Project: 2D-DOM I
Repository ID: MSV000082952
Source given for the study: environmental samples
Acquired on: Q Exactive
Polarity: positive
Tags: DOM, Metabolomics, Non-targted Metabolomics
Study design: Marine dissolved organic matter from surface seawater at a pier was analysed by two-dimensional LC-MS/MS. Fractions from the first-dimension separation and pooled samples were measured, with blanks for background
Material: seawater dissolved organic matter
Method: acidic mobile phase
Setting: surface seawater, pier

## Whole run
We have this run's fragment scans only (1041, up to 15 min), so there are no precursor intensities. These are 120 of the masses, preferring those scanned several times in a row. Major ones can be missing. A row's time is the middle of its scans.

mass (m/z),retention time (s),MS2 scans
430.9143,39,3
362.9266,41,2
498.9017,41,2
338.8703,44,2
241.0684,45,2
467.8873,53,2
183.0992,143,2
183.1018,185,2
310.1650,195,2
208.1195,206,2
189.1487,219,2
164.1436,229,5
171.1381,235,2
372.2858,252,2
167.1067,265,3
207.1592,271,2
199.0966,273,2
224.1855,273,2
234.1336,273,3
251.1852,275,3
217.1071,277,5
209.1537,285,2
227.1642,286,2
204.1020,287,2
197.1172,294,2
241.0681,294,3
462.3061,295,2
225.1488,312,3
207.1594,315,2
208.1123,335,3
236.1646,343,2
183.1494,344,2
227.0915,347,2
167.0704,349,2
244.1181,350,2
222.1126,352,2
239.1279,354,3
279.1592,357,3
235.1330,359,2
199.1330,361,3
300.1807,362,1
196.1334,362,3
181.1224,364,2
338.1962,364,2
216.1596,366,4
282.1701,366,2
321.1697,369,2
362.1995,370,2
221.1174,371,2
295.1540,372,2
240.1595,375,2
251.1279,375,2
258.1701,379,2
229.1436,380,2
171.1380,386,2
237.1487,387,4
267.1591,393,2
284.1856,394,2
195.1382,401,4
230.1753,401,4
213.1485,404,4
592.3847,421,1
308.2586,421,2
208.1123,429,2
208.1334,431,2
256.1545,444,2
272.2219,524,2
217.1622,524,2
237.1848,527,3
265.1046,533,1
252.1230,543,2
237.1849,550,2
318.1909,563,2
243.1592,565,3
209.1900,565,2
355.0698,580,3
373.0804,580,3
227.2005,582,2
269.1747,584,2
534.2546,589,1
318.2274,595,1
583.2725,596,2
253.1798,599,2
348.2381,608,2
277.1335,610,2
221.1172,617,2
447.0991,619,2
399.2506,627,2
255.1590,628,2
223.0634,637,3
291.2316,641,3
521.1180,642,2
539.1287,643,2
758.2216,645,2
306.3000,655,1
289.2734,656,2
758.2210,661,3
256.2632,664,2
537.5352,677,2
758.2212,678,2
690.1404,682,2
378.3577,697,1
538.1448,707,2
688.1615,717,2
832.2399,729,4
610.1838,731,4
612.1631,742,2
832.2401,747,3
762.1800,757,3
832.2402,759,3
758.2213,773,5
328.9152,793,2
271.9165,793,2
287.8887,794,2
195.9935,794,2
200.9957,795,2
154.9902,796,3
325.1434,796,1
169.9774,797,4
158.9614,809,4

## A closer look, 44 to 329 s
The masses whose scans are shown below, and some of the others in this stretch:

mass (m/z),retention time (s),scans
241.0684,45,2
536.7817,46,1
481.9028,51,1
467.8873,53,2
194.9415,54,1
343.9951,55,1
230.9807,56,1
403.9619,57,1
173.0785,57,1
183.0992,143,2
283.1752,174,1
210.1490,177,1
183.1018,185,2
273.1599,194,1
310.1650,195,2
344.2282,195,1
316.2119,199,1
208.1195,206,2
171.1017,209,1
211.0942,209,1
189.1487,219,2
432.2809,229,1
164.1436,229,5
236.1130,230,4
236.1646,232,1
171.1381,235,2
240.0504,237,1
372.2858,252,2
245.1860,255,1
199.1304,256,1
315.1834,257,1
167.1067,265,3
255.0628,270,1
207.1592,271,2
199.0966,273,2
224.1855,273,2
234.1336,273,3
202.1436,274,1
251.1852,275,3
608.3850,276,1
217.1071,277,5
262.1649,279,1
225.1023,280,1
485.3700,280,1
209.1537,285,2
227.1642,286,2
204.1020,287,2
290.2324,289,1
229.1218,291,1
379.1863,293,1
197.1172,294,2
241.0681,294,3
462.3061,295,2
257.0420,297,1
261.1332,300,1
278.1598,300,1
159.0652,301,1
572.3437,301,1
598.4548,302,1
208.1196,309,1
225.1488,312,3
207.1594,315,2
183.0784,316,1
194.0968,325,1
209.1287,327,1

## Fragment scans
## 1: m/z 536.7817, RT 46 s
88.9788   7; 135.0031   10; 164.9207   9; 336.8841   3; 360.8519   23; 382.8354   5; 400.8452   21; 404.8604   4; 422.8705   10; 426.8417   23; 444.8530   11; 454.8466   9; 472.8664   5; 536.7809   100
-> Likely inorganic or metal-containing ion.

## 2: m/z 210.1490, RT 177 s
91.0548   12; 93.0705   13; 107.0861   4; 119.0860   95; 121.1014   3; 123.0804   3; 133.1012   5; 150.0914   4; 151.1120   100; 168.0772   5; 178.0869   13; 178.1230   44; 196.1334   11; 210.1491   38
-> The ion is C12H20NO2+.
Peaks: 210.1491 precursor; 196.1334 C11H18NO2+ loss of CH2; 178.1230 C11H16NO+ loss of CH4O; 151.1120 C10H15O+ loss of C2H5NO; 150.0914 C9H12NO+ loss of C3H8O; 133.1012 C10H13+ loss of C2H7NO2; 119.0860 C9H11+ loss of C3H9NO2; 107.0861 C8H11+ loss of C4H9NO2; 93.0705 C7H9+ loss of C5H11NO2; 91.0548 C7H7+ loss of C5H13NO2

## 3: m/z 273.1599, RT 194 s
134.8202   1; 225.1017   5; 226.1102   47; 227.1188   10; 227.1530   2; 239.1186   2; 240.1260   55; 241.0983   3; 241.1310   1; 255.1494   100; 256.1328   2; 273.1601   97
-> Ion C16H21N2O2+, likely [M+H]+ of C16H20N2O2; structure open.
Peaks: 273.1601 precursor; 255.1494 C16H19N2O+ loss of H2O; 240.1260 C15H16N2O+•; 227.1188 C14H15N2O+ loss of C2H6O; 226.1102 C14H14N2O+•

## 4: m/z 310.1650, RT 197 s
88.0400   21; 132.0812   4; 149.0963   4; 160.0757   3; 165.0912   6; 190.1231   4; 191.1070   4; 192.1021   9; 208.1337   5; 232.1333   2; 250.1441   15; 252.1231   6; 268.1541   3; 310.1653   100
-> The ion is C16H24NO5+.
Peaks: 310.1653 precursor; 268.1541 C14H22NO4+ loss of C2H2O; 252.1231 C13H18NO4+ loss of C3H6O; 250.1441 C14H20NO3+ loss of C2H4O2; 232.1333 C14H18NO2+ loss of C2H6O3; 208.1337 C12H18NO2+ loss of C4H6O3; 192.1021 C11H14NO2+ loss of C5H10O3; 191.1070 C12H15O2+ loss of C4H9NO3; 190.1231 C12H16NO+ loss of C4H8O4; 165.0912 C10H13O2+ loss of C6H11NO3; 160.0757 C10H10NO+ loss of C6H14O4; 149.0963 C10H13O+ loss of C6H11NO4; 132.0812 C9H10N+ loss of C7H14O5; 88.0400 C3H6NO2+

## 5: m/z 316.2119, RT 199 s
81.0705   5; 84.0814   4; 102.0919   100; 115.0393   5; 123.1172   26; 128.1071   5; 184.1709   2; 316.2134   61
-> Ion C16H30NO5+, likely [M+H]+ of C16H29NO5; structure open. Class: Fatty Acyls.
Structure candidates for C16H29NO5 [M+H]+, most likely first: COC(=O)CCC(=O)OCCN1C(C)(C)CC(O)CC1(C)C (0.11); CC1(C)CC(OC(=O)CCCC(=O)O)CC(C)(C)N1CCO (in silico) (0.03); COC(=O)CCC(=O)OC1CC(C)(C)N(CCO)C(C)(C)C1 (in silico) (0.03); not listed (0.83)
Peaks: 316.2134 precursor; 128.1071 C7H14NO+ loss of C9H16O4; 123.1172 C9H15+ loss of C7H15NO5; 115.0393 C5H7O3+; 102.0919 C5H12NO+; 84.0814 C5H10N+; 81.0705 C6H9+

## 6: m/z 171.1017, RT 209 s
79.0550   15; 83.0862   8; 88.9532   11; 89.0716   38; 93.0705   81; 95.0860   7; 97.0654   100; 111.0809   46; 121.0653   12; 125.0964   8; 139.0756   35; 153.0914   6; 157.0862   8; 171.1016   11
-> Ion C9H15O3+, likely [M+H]+ of C9H14O3; structure open.
Peaks: 171.1016 precursor; 157.0862 C8H13O3+ loss of CH2; 153.0914 C9H13O2+ loss of H2O; 139.0756 C8H11O2+ loss of CH4O; 125.0964 C8H13O+ loss of CH2O2; 121.0653 C8H9O+; 111.0809 C7H11O+ loss of C2H4O2; 97.0654 C6H9O+ loss of C3H6O2; 95.0860 C7H11+ loss of C2H4O3; 93.0705 C7H9+ loss of C2H6O3; 83.0862 C6H11+ loss of C3H4O3; 79.0550 C6H7+ loss of C3H8O3

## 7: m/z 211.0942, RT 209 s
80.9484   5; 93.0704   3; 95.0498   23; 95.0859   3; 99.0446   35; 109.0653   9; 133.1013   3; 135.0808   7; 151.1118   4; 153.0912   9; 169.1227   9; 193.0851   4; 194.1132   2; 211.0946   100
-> Tentative composition C9H16NaO4+.
Peaks: 211.0946 precursor; 153.0912 C9H13O2+; 135.0808 C9H11O+; 109.0653 C7H9O+; 99.0446 C5H7O2+ loss of C4H9NaO2; 95.0859 C7H11+ loss of C2H5NaO4; 95.0498 C6H7O+; 93.0704 C7H9+

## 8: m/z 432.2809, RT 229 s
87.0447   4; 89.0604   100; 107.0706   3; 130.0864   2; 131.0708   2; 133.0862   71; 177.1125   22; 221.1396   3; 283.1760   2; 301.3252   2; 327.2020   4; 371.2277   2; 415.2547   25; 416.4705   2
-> Likely Nonaethylene glycol, OCCOCCOCCOCCOCCOCCOCCOCCOCCO (C18H38O10, [M+NH4]+).
Structure candidates for C18H38O10 [M+NH4]+, most likely first: Nonaethylene glycol, OCCOCCOCCOCCOCCOCCOCCOCCOCCO (0.88); not listed (0.12)
Peaks: 415.2547 C18H39O10+ loss of NH3; 177.1125 C8H17O4+ from *CCOCCOCCOCCO; 133.0862 C6H13O3+ from *CCOCCOCCO; 89.0604 C4H9O2+ from *CCOCCO; 87.0447 C4H7O2+

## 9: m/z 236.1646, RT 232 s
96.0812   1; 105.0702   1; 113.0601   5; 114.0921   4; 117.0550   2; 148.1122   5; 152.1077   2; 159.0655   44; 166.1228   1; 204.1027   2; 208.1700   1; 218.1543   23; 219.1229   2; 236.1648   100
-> Tentative composition C14H22NO2+.

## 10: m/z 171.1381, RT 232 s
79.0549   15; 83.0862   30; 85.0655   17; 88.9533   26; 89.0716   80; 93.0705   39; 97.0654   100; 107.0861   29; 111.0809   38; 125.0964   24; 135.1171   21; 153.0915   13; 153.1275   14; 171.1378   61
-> The ion is C10H19O2+.
Peaks: 171.1378 precursor; 153.1275 C10H17O+ loss of H2O; 135.1171 C10H15+ loss of 2 H2O; 125.0964 C8H13O+ loss of C2H6O; 111.0809 C7H11O+ loss of C3H8O; 107.0861 C8H11+; 97.0654 C6H9O+ loss of C4H10O; 93.0705 C7H9+; 85.0655 C5H9O+ loss of C5H10O; 83.0862 C6H11+ loss of C4H8O2; 79.0549 C6H7+

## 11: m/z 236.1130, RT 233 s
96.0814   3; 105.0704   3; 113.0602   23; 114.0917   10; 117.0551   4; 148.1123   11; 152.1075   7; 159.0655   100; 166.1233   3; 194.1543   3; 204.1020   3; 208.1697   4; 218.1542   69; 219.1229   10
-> Likely triacetin, CC(=O)OCC(COC(C)=O)OC(C)=O (C9H14O6, [M+NH4]+).
Structure candidates for C9H14O6 [M+NH4]+, most likely first: triacetin, CC(=O)OCC(COC(C)=O)OC(C)=O (0.76); 1,1-diacetyloxypropan-2-yl acetate, CC(=O)OC(C)C(OC(C)=O)OC(C)=O (0.05); [2-acetyloxy-2-(2-oxopropoxy)ethyl] acetate, CC(=O)COC(COC(C)=O)OC(C)=O (0.04); not listed (0.15)
Peaks: 159.0655 C7H11O4+ loss of C2H7NO2; 113.0602 C6H9O2+ loss of C3H9NO4

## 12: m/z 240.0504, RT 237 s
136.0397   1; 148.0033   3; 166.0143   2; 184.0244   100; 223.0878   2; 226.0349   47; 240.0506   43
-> Tentative composition C10H10NO6+.
Structure candidates for C10H9NO6 [M+H]+, most likely first: 2,6-bis(methoxycarbonyl)pyridine-4-carboxylic acid, COC(=O)c1cc(C(=O)O)cc(C(=O)OC)n1 (0.41); 4,6-bis(methoxycarbonyl)pyridine-2-carboxylic acid, COC(=O)c1cc(C(=O)O)nc(C(=O)OC)c1 (0.05); not listed (0.54)
Peaks: 240.0506 precursor; 226.0349 C9H8NO6+ loss of CH2; 184.0244 C7H6NO5+ loss of C3H4O

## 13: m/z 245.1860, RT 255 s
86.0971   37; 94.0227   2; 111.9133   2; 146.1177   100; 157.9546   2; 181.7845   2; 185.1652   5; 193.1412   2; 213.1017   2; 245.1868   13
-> Ion C12H25N2O3+, likely [M+H]+ of C12H24N2O3; structure open. Class: Carboxylic acids and derivatives.
Structure candidates for C12H24N2O3 [M+H]+, most likely first: COC(=O)C(CC(C)C)NC(=O)C(N)C(C)C (0.12); not listed (0.88)
Peaks: 245.1868 precursor; 185.1652 C10H21N2O+ loss of C2H4O2; 146.1177 C7H16NO2+ loss of C5H9NO; 86.0971 C5H12N+ loss of C7H13NO3

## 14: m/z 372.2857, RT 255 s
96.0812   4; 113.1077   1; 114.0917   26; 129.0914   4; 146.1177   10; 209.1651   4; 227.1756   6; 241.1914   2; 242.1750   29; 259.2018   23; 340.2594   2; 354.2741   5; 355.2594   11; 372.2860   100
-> Ion C19H38N3O4+, likely [M+H]+ of C19H37N3O4; structure open.
Structure candidates for C19H37N3O4 [M+H]+, most likely first: COC(=O)CCCCCNC(=O)CCCCCNC(=O)CCCCCN (in silico) (0.21); not listed (0.79)
Peaks: 372.2860 precursor; 355.2594 C19H35N2O4+ loss of NH3; 340.2594 C18H34N3O3+ loss of CH4O; 259.2018 C13H27N2O3+ loss of C6H11NO; 242.1750 C13H24NO3+ loss of C6H14N2O; 241.1914 C13H25N2O2+ loss of C6H13NO2; 227.1756 C12H23N2O2+ loss of C7H15NO2; 209.1651 C12H21N2O+ loss of C7H17NO3; 146.1177 C7H16NO2+; 129.0914 C7H13O2+; 114.0917 C6H12NO+; 113.1077 C6H13N2+; 96.0812 C6H10N+

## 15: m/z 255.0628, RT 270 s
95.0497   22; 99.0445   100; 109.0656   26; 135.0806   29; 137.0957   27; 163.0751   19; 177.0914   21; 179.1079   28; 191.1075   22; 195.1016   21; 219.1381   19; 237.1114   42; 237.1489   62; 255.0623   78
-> The ion is C10H16KO5+. This ion alone may not settle the call.

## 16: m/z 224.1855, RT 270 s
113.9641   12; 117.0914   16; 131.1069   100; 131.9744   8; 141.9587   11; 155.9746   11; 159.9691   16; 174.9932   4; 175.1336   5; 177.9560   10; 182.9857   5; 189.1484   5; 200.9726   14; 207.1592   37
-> Ion C10H26NO4+, likely [M+NH4]+ of C10H22O4; structure open. Class: Organooxygen compounds.
Structure candidates for C10H22O4 [M+NH4]+, most likely first: COCC(C)OCC(C)OCC(C)O (0.14); 3-[3-(3-methoxypropoxy)propoxy]propan-1-ol, COCCCOCCCOCCCO (0.05); not listed (0.81)
Peaks: 207.1592 C10H23O4+ loss of NH3; 189.1484 C10H21O3+ loss of H2O + NH3; 175.1336 C9H19O3+; 131.1069 C7H15O2+; 117.0914 C6H13O2+

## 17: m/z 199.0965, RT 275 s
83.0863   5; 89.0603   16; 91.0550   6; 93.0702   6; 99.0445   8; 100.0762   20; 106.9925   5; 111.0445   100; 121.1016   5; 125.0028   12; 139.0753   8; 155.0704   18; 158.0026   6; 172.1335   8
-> The ion is C10H15O4+.
Peaks: 155.0704 C8H11O3+ loss of C2H4O; 139.0753 C8H11O2+ loss of C2H4O2; 121.1016 C9H13+ loss of CH2O4; 111.0445 C6H7O2+ loss of C4H8O2; 99.0445 C5H7O2+ loss of C5H8O2; 93.0702 C7H9+ loss of C3H6O4; 91.0550 C7H7+ loss of C3H8O4; 89.0603 C4H9O2+ loss of C6H6O2; 83.0863 C6H11+ loss of C4H4O4

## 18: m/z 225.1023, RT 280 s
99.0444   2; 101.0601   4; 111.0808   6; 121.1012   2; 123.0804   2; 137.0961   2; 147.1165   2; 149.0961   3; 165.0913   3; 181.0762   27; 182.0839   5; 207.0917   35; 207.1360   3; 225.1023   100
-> The ion is C14H13N2O+.
Peaks: 225.1023 precursor; 207.0917 C14H11N2+ loss of H2O; 182.0839 C12H10N2+•; 181.0762 C12H9N2+ loss of C2H4O

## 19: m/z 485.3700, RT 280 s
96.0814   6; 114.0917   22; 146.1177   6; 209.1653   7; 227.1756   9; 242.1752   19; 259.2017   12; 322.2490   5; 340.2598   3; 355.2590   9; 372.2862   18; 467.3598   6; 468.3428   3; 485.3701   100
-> Ion C25H49N4O5+, likely [M+H]+ of C25H48N4O5; structure open. Class: Carboxylic acids and derivatives.
Structure candidates for C25H48N4O5 [M+H]+, most likely first: COC(=O)CCCCCNC(=O)CCCCCNC(=O)CCCCCNC(=O)CCCCCN (in silico) (0.21); not listed (0.79)
Peaks: 485.3701 precursor; 468.3428 C25H46N3O5+ loss of NH3; 467.3598 C25H47N4O4+ loss of H2O; 372.2862 C19H38N3O4+ loss of C6H11NO; 355.2590 C19H35N2O4+ loss of C6H14N2O; 340.2598 C18H34N3O3+ loss of C7H15NO2; 322.2490 C18H32N3O2+ loss of C7H17NO3; 259.2017 C13H27N2O3+; 242.1752 C13H24NO3+; 227.1756 C12H23N2O2+; 209.1653 C12H21N2O+; 146.1177 C7H16NO2+; 114.0917 C6H12NO+; 96.0814 C6H10N+

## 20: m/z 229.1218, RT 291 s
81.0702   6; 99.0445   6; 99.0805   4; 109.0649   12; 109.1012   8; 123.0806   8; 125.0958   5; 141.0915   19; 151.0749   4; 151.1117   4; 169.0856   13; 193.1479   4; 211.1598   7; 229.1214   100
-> Losses from the precursor: C6H6 to 151.0749. By mass alone: 151.1117 C10H15O+, 141.0915 C8H13O2+, 123.0806 C8H11O+, 109.1012 C8H13+, 109.0649 C7H9O+, 99.0805 C6H11O+, 99.0445 C5H7O2+, 81.0702 C6H9+.

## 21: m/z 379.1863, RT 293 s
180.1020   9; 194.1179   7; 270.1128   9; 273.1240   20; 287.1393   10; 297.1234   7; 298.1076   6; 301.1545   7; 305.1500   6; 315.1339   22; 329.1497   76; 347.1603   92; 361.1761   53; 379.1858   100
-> Ion C19H27N2O6+, likely [M+H]+ of C19H26N2O6; structure open.
Peaks: 379.1858 precursor; 361.1761 C19H25N2O5+ loss of H2O; 347.1603 C18H23N2O5+ loss of CH4O; 329.1497 C18H21N2O4+; 315.1339 C17H19N2O4+; 305.1500 C16H21N2O4+ loss of C3H6O2; 301.1545 C17H21N2O3+ loss of C2H6O3; 298.1076 C17H16NO4+; 297.1234 C17H17N2O3+; 287.1393 C16H19N2O3+ loss of C3H8O3; 273.1240 C15H17N2O3+ loss of C4H10O3; 270.1128 C16H16NO3+; 194.1179 C11H16NO2+ loss of C8H11NO4; 180.1020 C10H14NO2+ loss of C9H13NO4

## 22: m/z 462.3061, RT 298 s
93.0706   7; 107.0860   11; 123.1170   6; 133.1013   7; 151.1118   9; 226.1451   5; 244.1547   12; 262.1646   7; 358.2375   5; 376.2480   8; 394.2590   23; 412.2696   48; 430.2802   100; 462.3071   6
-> Ion C23H44NO8+, likely [M+H]+ of C23H43NO8; structure open.
Peaks: 462.3071 precursor; 430.2802 C22H40NO7+ loss of CH4O; 412.2696 C22H38NO6+; 394.2590 C22H36NO5+; 376.2480 C22H34NO4+; 358.2375 C22H32NO3+; 262.1646 C12H24NO5+; 244.1547 C12H22NO4+; 226.1451 C12H20NO3+; 151.1118 C10H15O+; 133.1013 C10H13+; 123.1170 C9H15+; 107.0860 C8H11+; 93.0706 C7H9+

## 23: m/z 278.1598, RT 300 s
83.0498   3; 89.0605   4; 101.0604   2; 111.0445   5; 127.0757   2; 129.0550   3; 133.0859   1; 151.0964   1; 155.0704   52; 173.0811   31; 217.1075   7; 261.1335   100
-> The ion is C12H24NO6+.
Peaks: 261.1335 C12H21O6+ loss of NH3; 217.1075 C10H17O5+ loss of C2H7NO; 173.0811 C8H13O4+ loss of C4H11NO2; 111.0445 C6H7O2+; 89.0605 C4H9O2+ loss of C8H15NO4

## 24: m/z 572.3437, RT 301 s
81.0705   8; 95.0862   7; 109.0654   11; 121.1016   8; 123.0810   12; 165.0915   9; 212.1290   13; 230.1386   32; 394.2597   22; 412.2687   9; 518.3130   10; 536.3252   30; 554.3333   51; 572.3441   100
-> The ion is C29H50NO10+.
Peaks: 572.3441 precursor; 554.3333 C29H48NO9+ loss of H2O; 518.3130 C29H44NO7+ loss of 3 H2O; 394.2597 C22H36NO5+ loss of C7H14O5; 230.1386 C11H20NO4+; 212.1290 C11H18NO3+; 165.0915 C10H13O2+; 123.0810 C8H11O+; 121.1016 C9H13+; 109.0654 C7H9O+; 95.0862 C7H11+; 81.0705 C6H9+

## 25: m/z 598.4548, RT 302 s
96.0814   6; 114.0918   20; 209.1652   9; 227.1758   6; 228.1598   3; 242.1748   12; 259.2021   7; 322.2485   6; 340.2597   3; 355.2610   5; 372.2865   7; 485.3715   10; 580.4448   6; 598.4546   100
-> Ion C31H60N5O6+, likely [M+H]+ of C31H59N5O6; structure open.
Structure candidates for C31H59N5O6 [M+H]+, most likely first: COC(=O)CCCCCNC(=O)CCCCCNC(=O)CCCCCNC(=O)CCCCCNC(=O)CCCCCN (in silico) (0.18); not listed (0.82)
Peaks: 598.4546 precursor; 580.4448 C31H58N5O5+ loss of H2O; 485.3715 C25H49N4O5+ loss of C6H11NO; 372.2865 C19H38N3O4+; 355.2610 C19H35N2O4+; 340.2597 C18H34N3O3+; 259.2021 C13H27N2O3+; 242.1748 C13H24NO3+; 228.1598 C12H22NO3+; 227.1758 C12H23N2O2+; 209.1652 C12H21N2O+; 114.0918 C6H12NO+; 96.0814 C6H10N+

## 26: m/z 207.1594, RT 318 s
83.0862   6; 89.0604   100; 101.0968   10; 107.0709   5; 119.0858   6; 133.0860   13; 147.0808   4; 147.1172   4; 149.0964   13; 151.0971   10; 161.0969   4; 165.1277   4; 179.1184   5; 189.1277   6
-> [M+H]+ of C10H22O4: Triethylene glycol monobutyl ether, CCCCOCCOCCOCCO. Class: Organooxygen compounds.
Structure candidates for C10H22O4 [M+H]+, most likely first: Triethylene glycol monobutyl ether, CCCCOCCOCCOCCO (0.94); not listed (0.06)
Peaks: 151.0971 C6H15O4+ from *OCCOCCOCCO; 133.0860 C6H13O3+ from *CCOCCOCCO; 119.0858 C9H11+; 107.0709 C4H11O3+ from *OCCOCCO; 101.0968 C6H13O+ from *CCOCCCC; 89.0604 C4H9O2+ from *CCOCCO; 83.0862 C6H11+

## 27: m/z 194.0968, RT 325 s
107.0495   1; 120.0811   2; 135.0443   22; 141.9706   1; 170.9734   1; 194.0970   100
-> Not annotated.

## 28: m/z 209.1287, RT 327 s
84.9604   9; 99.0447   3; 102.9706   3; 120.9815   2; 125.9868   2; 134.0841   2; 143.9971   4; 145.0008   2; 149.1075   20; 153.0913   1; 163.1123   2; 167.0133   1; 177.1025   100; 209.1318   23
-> Tentative composition C11H17N2O2+.
Peaks: 177.1025 C10H13N2O+ loss of CH4O; 149.1075 C9H13N2+ loss of C2H4O2

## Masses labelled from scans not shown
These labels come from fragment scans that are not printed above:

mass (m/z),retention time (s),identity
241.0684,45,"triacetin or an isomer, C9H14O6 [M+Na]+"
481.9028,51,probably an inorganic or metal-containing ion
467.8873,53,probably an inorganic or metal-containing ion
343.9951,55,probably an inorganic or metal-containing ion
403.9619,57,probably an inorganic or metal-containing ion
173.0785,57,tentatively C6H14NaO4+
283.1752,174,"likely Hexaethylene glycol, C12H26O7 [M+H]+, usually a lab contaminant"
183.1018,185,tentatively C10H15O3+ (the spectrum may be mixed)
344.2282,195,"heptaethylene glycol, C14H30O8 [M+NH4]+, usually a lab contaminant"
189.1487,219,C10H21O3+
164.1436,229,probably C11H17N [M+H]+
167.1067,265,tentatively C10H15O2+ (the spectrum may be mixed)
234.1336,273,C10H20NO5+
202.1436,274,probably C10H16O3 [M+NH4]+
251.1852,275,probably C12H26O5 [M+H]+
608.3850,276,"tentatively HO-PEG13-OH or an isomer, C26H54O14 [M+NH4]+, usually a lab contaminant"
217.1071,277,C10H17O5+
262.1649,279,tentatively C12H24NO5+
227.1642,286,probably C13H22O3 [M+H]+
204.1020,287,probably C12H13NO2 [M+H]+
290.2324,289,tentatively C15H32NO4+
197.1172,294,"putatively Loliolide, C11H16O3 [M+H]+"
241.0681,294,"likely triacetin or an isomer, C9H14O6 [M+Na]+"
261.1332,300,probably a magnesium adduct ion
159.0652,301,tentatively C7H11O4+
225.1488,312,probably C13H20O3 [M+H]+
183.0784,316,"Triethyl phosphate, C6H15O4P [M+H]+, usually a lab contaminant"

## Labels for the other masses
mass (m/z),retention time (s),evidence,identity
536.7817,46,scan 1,probably an inorganic or metal-containing ion
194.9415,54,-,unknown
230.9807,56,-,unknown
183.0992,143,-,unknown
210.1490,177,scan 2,C12H20NO2+
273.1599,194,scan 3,probably C16H20N2O2 [M+H]+
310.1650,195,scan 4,C16H24NO5+
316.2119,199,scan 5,probably C16H29NO5 [M+H]+
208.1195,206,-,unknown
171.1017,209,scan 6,probably C9H14O3 [M+H]+
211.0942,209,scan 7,tentatively C9H16NaO4+
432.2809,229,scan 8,"likely Nonaethylene glycol, C18H38O10 [M+NH4]+, usually a lab contaminant"
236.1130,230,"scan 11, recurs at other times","likely triacetin, C9H14O6 [M+NH4]+ (perhaps background, or a peak's tail)"
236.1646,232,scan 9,tentatively C14H22NO2+
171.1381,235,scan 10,C10H19O2+
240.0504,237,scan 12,tentatively C10H10NO6+
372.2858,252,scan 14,probably C19H37N3O4 [M+H]+
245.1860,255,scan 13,probably C12H24N2O3 [M+H]+
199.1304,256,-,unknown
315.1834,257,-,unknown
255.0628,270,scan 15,probably C10H16KO5+
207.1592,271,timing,probably [M+H]+ of the molecule that gives 224.1855 (C10H22O4)
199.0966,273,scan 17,C10H15O4+
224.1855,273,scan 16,probably C10H22O4 [M+NH4]+
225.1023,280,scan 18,C14H13N2O+
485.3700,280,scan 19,probably C25H48N4O5 [M+H]+
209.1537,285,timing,probably [M+H-H2O]+ of the molecule that gives 227.1642 (C13H22O3)
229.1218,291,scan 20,unknown
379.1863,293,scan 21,probably C19H26N2O6 [M+H]+
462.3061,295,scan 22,probably C23H43NO8 [M+H]+
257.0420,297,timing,probably [M+K]+ of the molecule that gives 241.0681 (likely triacetin or an isomer)
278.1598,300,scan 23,C12H24NO6+
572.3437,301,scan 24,C29H50NO10+
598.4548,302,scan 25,probably C31H59N5O6 [M+H]+
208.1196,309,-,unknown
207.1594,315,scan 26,"Triethylene glycol monobutyl ether, C10H22O4 [M+H]+, usually a lab contaminant"
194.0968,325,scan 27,unknown
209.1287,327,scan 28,tentatively C11H17N2O2+

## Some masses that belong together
- At 273 s, 2 masses probably come from one molecule, C10H22O4: 224.1855 [M+NH4]+ and 207.1592 [M+H]+.
- At 286 s, 2 masses probably come from one molecule, C13H22O3: 227.1642 [M+H]+ and 209.1537 [M+H-H2O]+.
- At 294 s, 2 masses probably come from one molecule, likely triacetin or an isomer (C9H14O6): 241.0681 [M+Na]+ and 257.0420 [M+K]+.